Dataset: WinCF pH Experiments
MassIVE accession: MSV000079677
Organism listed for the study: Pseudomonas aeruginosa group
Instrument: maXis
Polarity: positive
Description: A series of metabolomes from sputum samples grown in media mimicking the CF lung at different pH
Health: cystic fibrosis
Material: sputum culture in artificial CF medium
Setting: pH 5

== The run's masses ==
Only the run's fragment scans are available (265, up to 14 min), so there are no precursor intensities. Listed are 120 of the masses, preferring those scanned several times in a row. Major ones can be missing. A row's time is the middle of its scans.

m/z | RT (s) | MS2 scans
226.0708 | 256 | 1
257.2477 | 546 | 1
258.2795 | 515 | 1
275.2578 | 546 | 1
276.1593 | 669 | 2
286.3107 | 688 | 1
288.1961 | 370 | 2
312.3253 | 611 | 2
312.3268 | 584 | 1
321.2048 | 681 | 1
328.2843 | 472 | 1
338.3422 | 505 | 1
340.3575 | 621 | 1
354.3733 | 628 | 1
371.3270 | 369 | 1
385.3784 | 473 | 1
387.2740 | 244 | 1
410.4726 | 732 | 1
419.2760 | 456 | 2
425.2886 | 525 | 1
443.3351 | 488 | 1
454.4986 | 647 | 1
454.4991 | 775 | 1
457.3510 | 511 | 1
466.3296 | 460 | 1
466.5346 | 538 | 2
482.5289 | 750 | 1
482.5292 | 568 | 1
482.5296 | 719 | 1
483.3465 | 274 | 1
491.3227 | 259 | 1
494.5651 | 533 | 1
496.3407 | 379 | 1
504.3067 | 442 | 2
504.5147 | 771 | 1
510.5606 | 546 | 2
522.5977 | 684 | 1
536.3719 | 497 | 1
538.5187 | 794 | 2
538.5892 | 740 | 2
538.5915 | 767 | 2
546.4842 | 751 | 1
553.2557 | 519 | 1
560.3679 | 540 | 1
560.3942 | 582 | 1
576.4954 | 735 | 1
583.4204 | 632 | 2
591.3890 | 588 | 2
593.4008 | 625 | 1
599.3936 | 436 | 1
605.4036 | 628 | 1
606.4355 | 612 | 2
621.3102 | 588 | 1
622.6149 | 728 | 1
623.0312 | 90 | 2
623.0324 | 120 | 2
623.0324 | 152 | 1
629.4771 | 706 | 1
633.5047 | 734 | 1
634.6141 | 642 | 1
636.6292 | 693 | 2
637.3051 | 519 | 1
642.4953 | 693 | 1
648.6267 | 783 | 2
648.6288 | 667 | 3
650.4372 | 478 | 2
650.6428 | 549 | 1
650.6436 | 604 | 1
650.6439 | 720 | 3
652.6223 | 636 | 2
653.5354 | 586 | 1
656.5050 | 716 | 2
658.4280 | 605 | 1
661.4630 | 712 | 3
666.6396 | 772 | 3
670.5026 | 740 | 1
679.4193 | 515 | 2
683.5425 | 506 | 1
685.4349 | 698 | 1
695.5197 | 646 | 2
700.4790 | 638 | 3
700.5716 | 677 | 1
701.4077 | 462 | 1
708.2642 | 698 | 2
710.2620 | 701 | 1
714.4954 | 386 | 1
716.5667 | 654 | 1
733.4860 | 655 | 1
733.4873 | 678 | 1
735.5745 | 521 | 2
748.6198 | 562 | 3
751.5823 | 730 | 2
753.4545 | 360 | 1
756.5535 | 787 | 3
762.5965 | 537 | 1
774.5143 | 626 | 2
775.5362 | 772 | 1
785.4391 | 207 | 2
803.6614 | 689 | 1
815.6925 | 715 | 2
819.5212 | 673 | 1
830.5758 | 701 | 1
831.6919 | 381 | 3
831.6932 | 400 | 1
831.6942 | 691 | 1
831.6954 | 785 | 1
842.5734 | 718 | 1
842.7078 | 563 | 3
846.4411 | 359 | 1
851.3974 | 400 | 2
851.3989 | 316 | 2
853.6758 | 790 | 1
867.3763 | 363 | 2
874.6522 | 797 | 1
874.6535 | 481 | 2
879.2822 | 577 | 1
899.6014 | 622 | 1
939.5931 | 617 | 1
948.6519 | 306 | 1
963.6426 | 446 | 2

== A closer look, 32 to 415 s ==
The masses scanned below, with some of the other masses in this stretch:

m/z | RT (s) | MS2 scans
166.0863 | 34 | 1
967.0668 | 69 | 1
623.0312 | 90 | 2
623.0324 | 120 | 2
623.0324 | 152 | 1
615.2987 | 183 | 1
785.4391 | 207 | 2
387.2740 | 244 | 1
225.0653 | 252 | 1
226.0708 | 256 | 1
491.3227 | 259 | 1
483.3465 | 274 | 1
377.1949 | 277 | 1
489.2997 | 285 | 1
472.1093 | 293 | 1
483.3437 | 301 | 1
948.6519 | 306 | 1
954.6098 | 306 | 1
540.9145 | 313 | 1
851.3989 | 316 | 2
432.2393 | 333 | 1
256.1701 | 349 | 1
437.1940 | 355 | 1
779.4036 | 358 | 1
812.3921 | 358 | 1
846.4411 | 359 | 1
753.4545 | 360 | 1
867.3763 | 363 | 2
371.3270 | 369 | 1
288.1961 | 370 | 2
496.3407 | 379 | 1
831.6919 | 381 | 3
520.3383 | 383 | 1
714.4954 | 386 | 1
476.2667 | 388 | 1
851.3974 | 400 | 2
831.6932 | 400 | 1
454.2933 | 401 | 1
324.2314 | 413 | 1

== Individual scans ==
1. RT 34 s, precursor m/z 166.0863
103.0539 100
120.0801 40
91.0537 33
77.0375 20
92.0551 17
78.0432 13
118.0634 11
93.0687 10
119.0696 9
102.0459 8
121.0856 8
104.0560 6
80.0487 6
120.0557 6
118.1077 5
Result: C9H12NO2+; most likely C9H11NO2 as [M+H]+. No structure assigned.
Candidates for C9H11NO2 [M+H]+, with the chance of each: Phenylalanine, NC(Cc1ccccc1)C(=O)O (0.34); not listed (0.66)
Peak formulas, by exact mass: 77.0375 = C6H5+ (C3H7NO2 lost); 80.0487 = C5H6N+ (C4H6O2 lost); 91.0537 = C7H7+ (C2H5NO2 lost); 103.0539 = C8H7+ (CH5NO2 lost); 120.0801 = C8H10N+ (CH2O2 lost)

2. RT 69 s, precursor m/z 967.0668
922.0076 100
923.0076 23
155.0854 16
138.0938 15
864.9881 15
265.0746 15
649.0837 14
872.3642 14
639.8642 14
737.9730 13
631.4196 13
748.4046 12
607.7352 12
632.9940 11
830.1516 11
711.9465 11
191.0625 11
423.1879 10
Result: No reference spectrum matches. Formula: undetermined. Precursor loses C2H7N to 922.0076. Fragments with one fitting formula: 155.0854 C12H11+.

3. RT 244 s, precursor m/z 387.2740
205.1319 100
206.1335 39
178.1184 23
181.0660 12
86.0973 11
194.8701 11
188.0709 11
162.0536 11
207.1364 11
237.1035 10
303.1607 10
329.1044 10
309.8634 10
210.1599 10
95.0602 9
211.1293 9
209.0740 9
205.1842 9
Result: Tentative composition C20H36N4NaO2+. A better scan would help confirm this.
Peak formulas, by exact mass: 86.0973 = C5H12N+; 95.0602 = C5H7N2+; 188.0709 = C11H10NO2+; 205.1319 = C10H18N2NaO+; 210.1599 = C11H20N3O+

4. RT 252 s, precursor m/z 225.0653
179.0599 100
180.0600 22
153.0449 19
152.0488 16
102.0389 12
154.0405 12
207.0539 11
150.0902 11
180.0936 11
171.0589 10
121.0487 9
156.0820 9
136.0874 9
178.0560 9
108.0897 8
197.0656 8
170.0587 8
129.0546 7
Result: [M+H]+ of C13H8N2O2; best candidate, uncertain: phenazine-1-carboxylic acid, O=C(O)c1cccc2nc3ccccc3nc12.
Candidates for C13H8N2O2 [M+H]+, with the chance of each: phenazine-1-carboxylic acid, O=C(O)c1cccc2nc3ccccc3nc12 (0.57); phenazine-2-carboxylic acid, O=C(O)c1ccc2nc3ccccc3nc2c1 (0.03); not listed (0.40)
Peak formulas, by exact mass: 152.0488 = C11H6N+ (C2H3NO2 lost); 154.0405 = C11H6O+•; 170.0587 = C11H8NO+ (C2HNO lost); 179.0599 = C12H7N2+ (CH2O2 lost); 207.0539 = C13H7N2O+ (H2O lost)

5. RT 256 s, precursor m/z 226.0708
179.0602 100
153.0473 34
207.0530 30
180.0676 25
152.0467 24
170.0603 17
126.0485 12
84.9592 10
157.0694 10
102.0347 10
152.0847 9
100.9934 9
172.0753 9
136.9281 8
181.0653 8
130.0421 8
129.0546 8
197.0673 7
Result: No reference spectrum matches. Formula: undetermined. Fragments with one fitting formula: 102.0347 C7H4N+.

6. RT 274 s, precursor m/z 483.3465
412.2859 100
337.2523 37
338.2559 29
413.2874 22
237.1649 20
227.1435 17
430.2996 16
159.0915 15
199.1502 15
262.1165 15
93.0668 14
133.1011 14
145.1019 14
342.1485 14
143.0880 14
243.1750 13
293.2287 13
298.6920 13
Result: Likely glycocholic acid, CC(CCC(=O)NCC(=O)O)C1CCC2C3C(O)CC4CC(O)CCC4(C)C3CC(O)C12C or a close isomer (C26H43NO6, [M+NH4]+). A better scan would help confirm this.
Candidates for C26H43NO6 [M+NH4]+, with the chance of each: glycocholic acid, CC(CCC(=O)NCC(=O)O)C1CCC2C3C(O)CC4CC(O)CCC4(C)C3CC(O)C12C (0.23); CC(CCC(=O)NCC(=O)O)C1CCC2C3CC(O)C4CC(O)CCC4(C)C3CC(O)C12C (0.11); glycohyocholic acid, CC(CCC(=O)NCC(=O)O)C1CCC2C3C(O)C(O)C4CC(O)CCC4(C)C3CCC12C (0.04); CC(CCC(=O)NCC(=O)O)C1CCC2C3CC(O)C4C(O)CCCC4(C)C3CC(O)C12C (0.03); not listed (0.59)
Peak formulas, by exact mass: 93.0668 = C2H9N2O2+; 133.1011 = C10H13+; 145.1019 = C11H13+; 159.0915 = C10H11N2+; 227.1435 = C16H19O+; 237.1649 = C18H21+; 243.1750 = C17H23O+; 337.2523 = C24H33O+; 338.2559 = C19H34N2O3+•; 412.2859 = C26H38NO3+

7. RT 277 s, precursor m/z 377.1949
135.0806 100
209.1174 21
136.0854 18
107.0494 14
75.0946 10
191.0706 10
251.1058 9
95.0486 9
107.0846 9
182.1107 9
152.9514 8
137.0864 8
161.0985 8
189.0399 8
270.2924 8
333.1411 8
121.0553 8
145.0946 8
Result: Likely Bisphenol A bis(2,3-dihydroxypropyl) ether, CC(C)(c1ccc(OCC(O)CO)cc1)c1ccc(OCC(O)CO)cc1 (C21H28O6, [M+H]+).
Candidates for C21H28O6 [M+H]+, with the chance of each: Bisphenol A bis(2,3-dihydroxypropyl) ether, CC(C)(c1ccc(OCC(O)CO)cc1)c1ccc(OCC(O)CO)cc1 (0.83); CC(C)(c1ccc(OCCOCO)cc1)c1ccc(OCCOCO)cc1 (0.05); not listed (0.12)
Peak formulas, by exact mass: 95.0486 = C6H7O+; 107.0494 = C7H7O+; 107.0846 = C8H11+; 135.0806 = C9H11O+; 189.0399 = C7H9O6+; 191.0706 = C11H11O3+; 209.1174 = C12H17O3+ from *C(C)(C)c1ccc(OCC(O)CO)cc1

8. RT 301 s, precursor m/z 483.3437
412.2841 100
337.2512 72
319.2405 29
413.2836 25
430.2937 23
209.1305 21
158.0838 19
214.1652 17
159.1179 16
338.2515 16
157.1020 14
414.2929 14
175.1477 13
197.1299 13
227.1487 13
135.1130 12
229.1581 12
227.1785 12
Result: glycocholic acid, CC(CCC(=O)NCC(=O)O)C1CCC2C3C(O)CC4CC(O)CCC4(C)C3CC(O)C12C or a close isomer (C26H43NO6, [M+NH4]+). Likely class: Steroids and steroid derivatives.
Candidates for C26H43NO6 [M+NH4]+, with the chance of each: glycocholic acid, CC(CCC(=O)NCC(=O)O)C1CCC2C3C(O)CC4CC(O)CCC4(C)C3CC(O)C12C (0.44); CC(CCC(=O)NCC(=O)O)C1CCC2C3(O)CCC4CC(O)CCC4(C)C3CC(O)C12C (0.10); CC(CCC(=O)NCC(=O)O)C1CCC2C3CC(O)C4CC(O)CCC4(C)C3CC(O)C12C (0.04); not listed (0.42)
Peak formulas, by exact mass: 135.1130 = C5H15N2O2+; 157.1020 = C12H13+; 158.0838 = C10H10N2+•; 175.1477 = C13H19+; 227.1785 = C17H23+; 229.1581 = C16H21O+; 319.2405 = C24H31+; 337.2512 = C24H33O+; 338.2515 = C16H36NO6+; 412.2841 = C26H38NO3+; 430.2937 = C26H40NO4+ (2 H2O + NH3 lost)

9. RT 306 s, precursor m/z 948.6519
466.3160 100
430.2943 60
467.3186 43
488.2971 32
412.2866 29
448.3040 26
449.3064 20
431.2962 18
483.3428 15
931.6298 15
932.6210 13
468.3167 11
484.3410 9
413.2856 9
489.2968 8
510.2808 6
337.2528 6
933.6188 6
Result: Appears at about the same time as scan 8, and the two masses fit one molecule, C26H43NO6, as [M+NH4]+ there and [2M+NH4]+ here. The ion is then C52H90N3O12+.
Peak formulas, by exact mass: 337.2528 = C24H33O+; 430.2943 = C26H40NO4+; 449.3064 = C30H41O3+; 466.3160 = C26H44NO6+; 468.3167 = C22H46NO9+; 483.3428 = C26H47N2O6+; 484.3410 = C30H46NO4+; 931.6298 = C52H87N2O12+ (NH3 lost); 932.6210 = C51H86N3O12+ (CH4 lost)

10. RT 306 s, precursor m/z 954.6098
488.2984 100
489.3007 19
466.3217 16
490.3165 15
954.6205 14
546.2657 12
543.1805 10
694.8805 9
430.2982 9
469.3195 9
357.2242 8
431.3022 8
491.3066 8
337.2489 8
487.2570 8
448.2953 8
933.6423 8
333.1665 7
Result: Tentative composition C52H86N2NaO12+. The selected precursor is its M+1 isotope peak.

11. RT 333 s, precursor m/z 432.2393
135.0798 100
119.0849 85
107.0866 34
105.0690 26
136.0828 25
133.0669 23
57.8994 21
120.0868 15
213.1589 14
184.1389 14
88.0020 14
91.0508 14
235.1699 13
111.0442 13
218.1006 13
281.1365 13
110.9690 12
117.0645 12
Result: Tentative composition C24H34NO6+.

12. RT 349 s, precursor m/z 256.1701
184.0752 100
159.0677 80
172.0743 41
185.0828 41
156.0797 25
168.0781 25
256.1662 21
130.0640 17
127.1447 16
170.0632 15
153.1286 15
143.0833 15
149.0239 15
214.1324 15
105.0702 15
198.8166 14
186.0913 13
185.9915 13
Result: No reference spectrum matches. Formula: undetermined. Fragments with one fitting formula: 105.0702 C8H9+.

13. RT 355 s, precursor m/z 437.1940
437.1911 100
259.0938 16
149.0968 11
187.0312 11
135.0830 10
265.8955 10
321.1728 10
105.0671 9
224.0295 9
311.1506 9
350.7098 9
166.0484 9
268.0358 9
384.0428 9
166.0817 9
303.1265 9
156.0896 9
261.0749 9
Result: Tentative composition C24H30NaO6+. A better scan would help confirm this.

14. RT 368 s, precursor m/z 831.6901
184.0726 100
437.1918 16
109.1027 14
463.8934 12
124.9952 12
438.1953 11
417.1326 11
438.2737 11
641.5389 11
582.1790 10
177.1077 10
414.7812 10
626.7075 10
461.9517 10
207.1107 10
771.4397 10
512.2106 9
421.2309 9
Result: A weak lead: SM 42:0;O4, C47H97N2O8P, [M+H-H2O]+. A better scan would help confirm this.
Peak formulas, by exact mass: 184.0726 = C5H15NO4P+; 641.5389 = C37H74N2O4P+

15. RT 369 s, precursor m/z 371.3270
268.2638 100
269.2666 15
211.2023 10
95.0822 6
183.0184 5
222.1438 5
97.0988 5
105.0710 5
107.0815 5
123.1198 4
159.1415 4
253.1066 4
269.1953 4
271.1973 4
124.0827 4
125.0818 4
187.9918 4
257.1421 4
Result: Ion formula C21H43N2O3+; adduct and structure open.
Peak formulas, by exact mass: 107.0815 = C3H11N2O2+; 268.2638 = C17H34NO+

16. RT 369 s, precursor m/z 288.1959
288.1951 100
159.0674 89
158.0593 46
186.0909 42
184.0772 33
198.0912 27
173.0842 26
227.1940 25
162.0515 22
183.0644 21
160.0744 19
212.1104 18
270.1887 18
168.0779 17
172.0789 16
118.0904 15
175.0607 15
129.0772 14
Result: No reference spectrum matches. Candidate ion formulas, none certain: C18H26NO2+ 0.67. The first would be C18H25NO2 as [M+H]+. Under C18H26NO2+: assigned product ions: 186.0909 C12H12NO+, 158.0593 C10H8NO+.

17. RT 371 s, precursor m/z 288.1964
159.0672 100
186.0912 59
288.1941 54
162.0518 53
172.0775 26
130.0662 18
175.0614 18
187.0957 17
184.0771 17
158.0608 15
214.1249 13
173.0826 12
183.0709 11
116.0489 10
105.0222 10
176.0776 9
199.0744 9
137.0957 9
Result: Ion formula C18H26NO2+; adduct and structure open. Likely class: Quinolines and derivatives.
Peak formulas, by exact mass: 116.0489 = C8H6N+; 137.0957 = C9H13O+; 158.0608 = C10H8NO+; 159.0672 = C10H9NO+•; 175.0614 = C10H9NO2+•; 186.0912 = C12H12NO+; 288.1941 = C18H26NO2+ precursor

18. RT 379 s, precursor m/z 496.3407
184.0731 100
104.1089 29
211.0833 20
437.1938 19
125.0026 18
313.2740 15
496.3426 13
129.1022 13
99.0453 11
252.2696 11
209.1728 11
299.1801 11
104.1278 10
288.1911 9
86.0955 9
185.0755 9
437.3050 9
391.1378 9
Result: Ion formula C24H51NO7P+; adduct and structure open.
Peak formulas, by exact mass: 86.0955 = C5H12N+; 184.0731 = C5H15NO4P+; 211.0833 = C10H13NO4+•; 252.2696 = C17H34N+; 313.2740 = C19H37O3+; 437.3050 = C22H46O6P+ (C2H5NO lost); 496.3426 = C24H51NO7P+ precursor

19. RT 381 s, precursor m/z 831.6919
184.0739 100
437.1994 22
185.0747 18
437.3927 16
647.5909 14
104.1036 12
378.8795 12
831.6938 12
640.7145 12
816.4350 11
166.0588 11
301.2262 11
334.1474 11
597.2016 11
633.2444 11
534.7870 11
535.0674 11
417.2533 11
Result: Tentative composition C47H96N2O7P+. A better scan would help confirm this.

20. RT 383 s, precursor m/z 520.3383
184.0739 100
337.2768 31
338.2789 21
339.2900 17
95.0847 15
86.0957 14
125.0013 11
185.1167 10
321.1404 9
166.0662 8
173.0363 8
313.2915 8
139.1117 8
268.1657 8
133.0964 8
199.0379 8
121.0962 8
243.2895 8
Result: [M+H]+ of LPC 18:2, C26H50NO7P (rule-based lipid annotation).
Peak formulas, by exact mass: 86.0957 = C5H12N+; 95.0847 = C7H11+; 139.1117 = C9H15O+; 173.0363 = C7H10O3P+; 184.0739 = C5H15NO4P+; 185.1167 = C10H17O3+; 199.0379 = C12H7O3+; 268.1657 = C11H27NO4P+; 337.2768 = C24H35N+•; 339.2900 = C21H39O3+

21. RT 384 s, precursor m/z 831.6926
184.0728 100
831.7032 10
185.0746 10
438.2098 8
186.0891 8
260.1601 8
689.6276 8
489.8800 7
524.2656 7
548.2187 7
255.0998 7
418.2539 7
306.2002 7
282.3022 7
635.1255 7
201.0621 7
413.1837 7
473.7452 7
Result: A weak lead: SM 42:1;O3, C47H95N2O7P, [M+H]+.
Peak formulas, by exact mass: 184.0728 = C5H15NO4P+; 186.0891 = C5H17NO4P+; 201.0621 = C4H14N2O5P+; 831.7032 = C47H96N2O7P+ precursor

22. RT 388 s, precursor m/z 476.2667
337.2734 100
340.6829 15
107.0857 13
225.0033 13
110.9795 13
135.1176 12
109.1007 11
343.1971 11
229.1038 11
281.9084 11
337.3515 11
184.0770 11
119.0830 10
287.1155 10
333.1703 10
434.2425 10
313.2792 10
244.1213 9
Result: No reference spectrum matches. Formula: undetermined. Fragments with one fitting formula: 135.1176 C10H15+, 109.1007 C8H13+, 107.0857 C8H11+.

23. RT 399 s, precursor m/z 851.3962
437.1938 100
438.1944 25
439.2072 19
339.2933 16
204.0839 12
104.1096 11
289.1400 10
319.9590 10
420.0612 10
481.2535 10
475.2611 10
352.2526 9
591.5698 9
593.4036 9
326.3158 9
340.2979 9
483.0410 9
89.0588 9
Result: Tentative composition C48H60NaO12+. A better scan would help confirm this.
Peak formulas, by exact mass: 289.1400 = C15H22NaO4+

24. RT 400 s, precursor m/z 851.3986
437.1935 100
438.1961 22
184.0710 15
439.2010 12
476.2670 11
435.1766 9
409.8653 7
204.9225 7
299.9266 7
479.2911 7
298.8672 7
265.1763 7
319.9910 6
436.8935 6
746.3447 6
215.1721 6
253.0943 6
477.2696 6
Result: Tentative composition C48H60NaO12+. A better scan would help confirm this.
Peak formulas, by exact mass: 265.1763 = C14H26NaO3+; 476.2670 = C32H37NaO2+•

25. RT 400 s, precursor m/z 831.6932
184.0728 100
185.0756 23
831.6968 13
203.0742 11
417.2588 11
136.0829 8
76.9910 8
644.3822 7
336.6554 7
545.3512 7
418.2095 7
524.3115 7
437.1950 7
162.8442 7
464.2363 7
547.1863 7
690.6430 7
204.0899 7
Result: Likely the lipid SM 42:1;O3 (C47H95N2O7P, [M+H]+).
Peak formulas, by exact mass: 184.0728 = C5H15NO4P+; 831.6968 = C47H96N2O7P+ precursor

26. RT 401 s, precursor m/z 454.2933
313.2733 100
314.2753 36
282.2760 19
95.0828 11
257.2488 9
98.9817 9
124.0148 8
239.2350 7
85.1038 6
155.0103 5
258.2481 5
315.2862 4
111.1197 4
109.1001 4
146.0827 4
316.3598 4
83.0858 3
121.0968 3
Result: Fragments are those of a lysophosphatidylethanolamine. Mass fits LPE 16:0, C21H44NO7P, as [M+H]+.
Peak formulas, by exact mass: 124.0148 = C2H7NO3P+; 155.0103 = C3H8O5P+; 257.2488 = C16H33O2+; 313.2733 = C19H37O3+

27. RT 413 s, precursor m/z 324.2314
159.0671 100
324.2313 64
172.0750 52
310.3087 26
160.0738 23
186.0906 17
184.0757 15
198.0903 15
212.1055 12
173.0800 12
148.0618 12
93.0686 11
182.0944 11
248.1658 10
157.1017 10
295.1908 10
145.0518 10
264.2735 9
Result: Tentative composition C22H30NO+.
Peak formulas, by exact mass: 157.1017 = C12H13+; 159.0671 = C10H9NO+•; 172.0750 = C11H10NO+; 184.0757 = C12H10NO+; 186.0906 = C12H12NO+; 198.0903 = C13H12NO+; 212.1055 = C14H14NO+; 324.2313 = C22H30NO+ precursor

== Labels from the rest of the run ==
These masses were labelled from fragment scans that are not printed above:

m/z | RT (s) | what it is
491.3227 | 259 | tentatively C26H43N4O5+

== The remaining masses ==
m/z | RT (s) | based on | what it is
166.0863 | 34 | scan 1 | probably C9H11NO2 [M+H]+
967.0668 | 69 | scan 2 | unknown
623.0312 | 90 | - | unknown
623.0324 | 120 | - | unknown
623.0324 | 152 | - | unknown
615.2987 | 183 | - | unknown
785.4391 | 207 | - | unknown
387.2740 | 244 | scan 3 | tentatively C20H36N4NaO2+
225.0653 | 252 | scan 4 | tentatively phenazine-1-carboxylic acid, C13H8N2O2 [M+H]+
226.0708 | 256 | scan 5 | unknown
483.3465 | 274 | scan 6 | likely glycocholic acid or an isomer, C26H43NO6 [M+NH4]+
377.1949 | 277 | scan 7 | likely Bisphenol A bis(2,3-dihydroxypropyl) ether, C21H28O6 [M+H]+, usually a lab contaminant
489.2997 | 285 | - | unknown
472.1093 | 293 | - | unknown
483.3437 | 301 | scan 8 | glycocholic acid or an isomer, C26H43NO6 [M+NH4]+
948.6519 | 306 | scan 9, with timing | probably [2M+NH4]+ of the molecule that gives 483.3437 (glycocholic acid or an isomer)
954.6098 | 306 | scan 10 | perhaps an isotope peak of C52H86N2NaO12+
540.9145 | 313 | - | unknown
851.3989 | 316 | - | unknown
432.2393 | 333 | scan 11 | tentatively C24H34NO6+
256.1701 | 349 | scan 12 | unknown
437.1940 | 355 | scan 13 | tentatively C24H30NaO6+
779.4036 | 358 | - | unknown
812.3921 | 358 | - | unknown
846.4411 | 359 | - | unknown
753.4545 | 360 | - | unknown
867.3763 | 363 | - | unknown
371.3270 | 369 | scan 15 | C21H43N2O3+
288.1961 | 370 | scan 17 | C18H26NO2+
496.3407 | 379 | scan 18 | C24H51NO7P+
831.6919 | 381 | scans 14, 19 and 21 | tentatively SM 42:0;O4, C47H97N2O8P [M+H-H2O]+
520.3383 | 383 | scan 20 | LPC 18:2, C26H50NO7P [M+H]+
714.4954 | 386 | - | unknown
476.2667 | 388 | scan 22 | unknown
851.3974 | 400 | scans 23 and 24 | tentatively C48H60NaO12+
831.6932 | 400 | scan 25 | likely SM 42:1;O3, C47H95N2O7P [M+H]+
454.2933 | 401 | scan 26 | LPE 16:0, C21H44NO7P [M+H]+
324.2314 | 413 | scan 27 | tentatively C22H30NO+

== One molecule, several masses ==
- At 301 s, 2 masses probably come from one molecule, glycocholic acid or an isomer (C26H43NO6): 483.3437 [M+NH4]+ and 948.6519 [2M+NH4]+.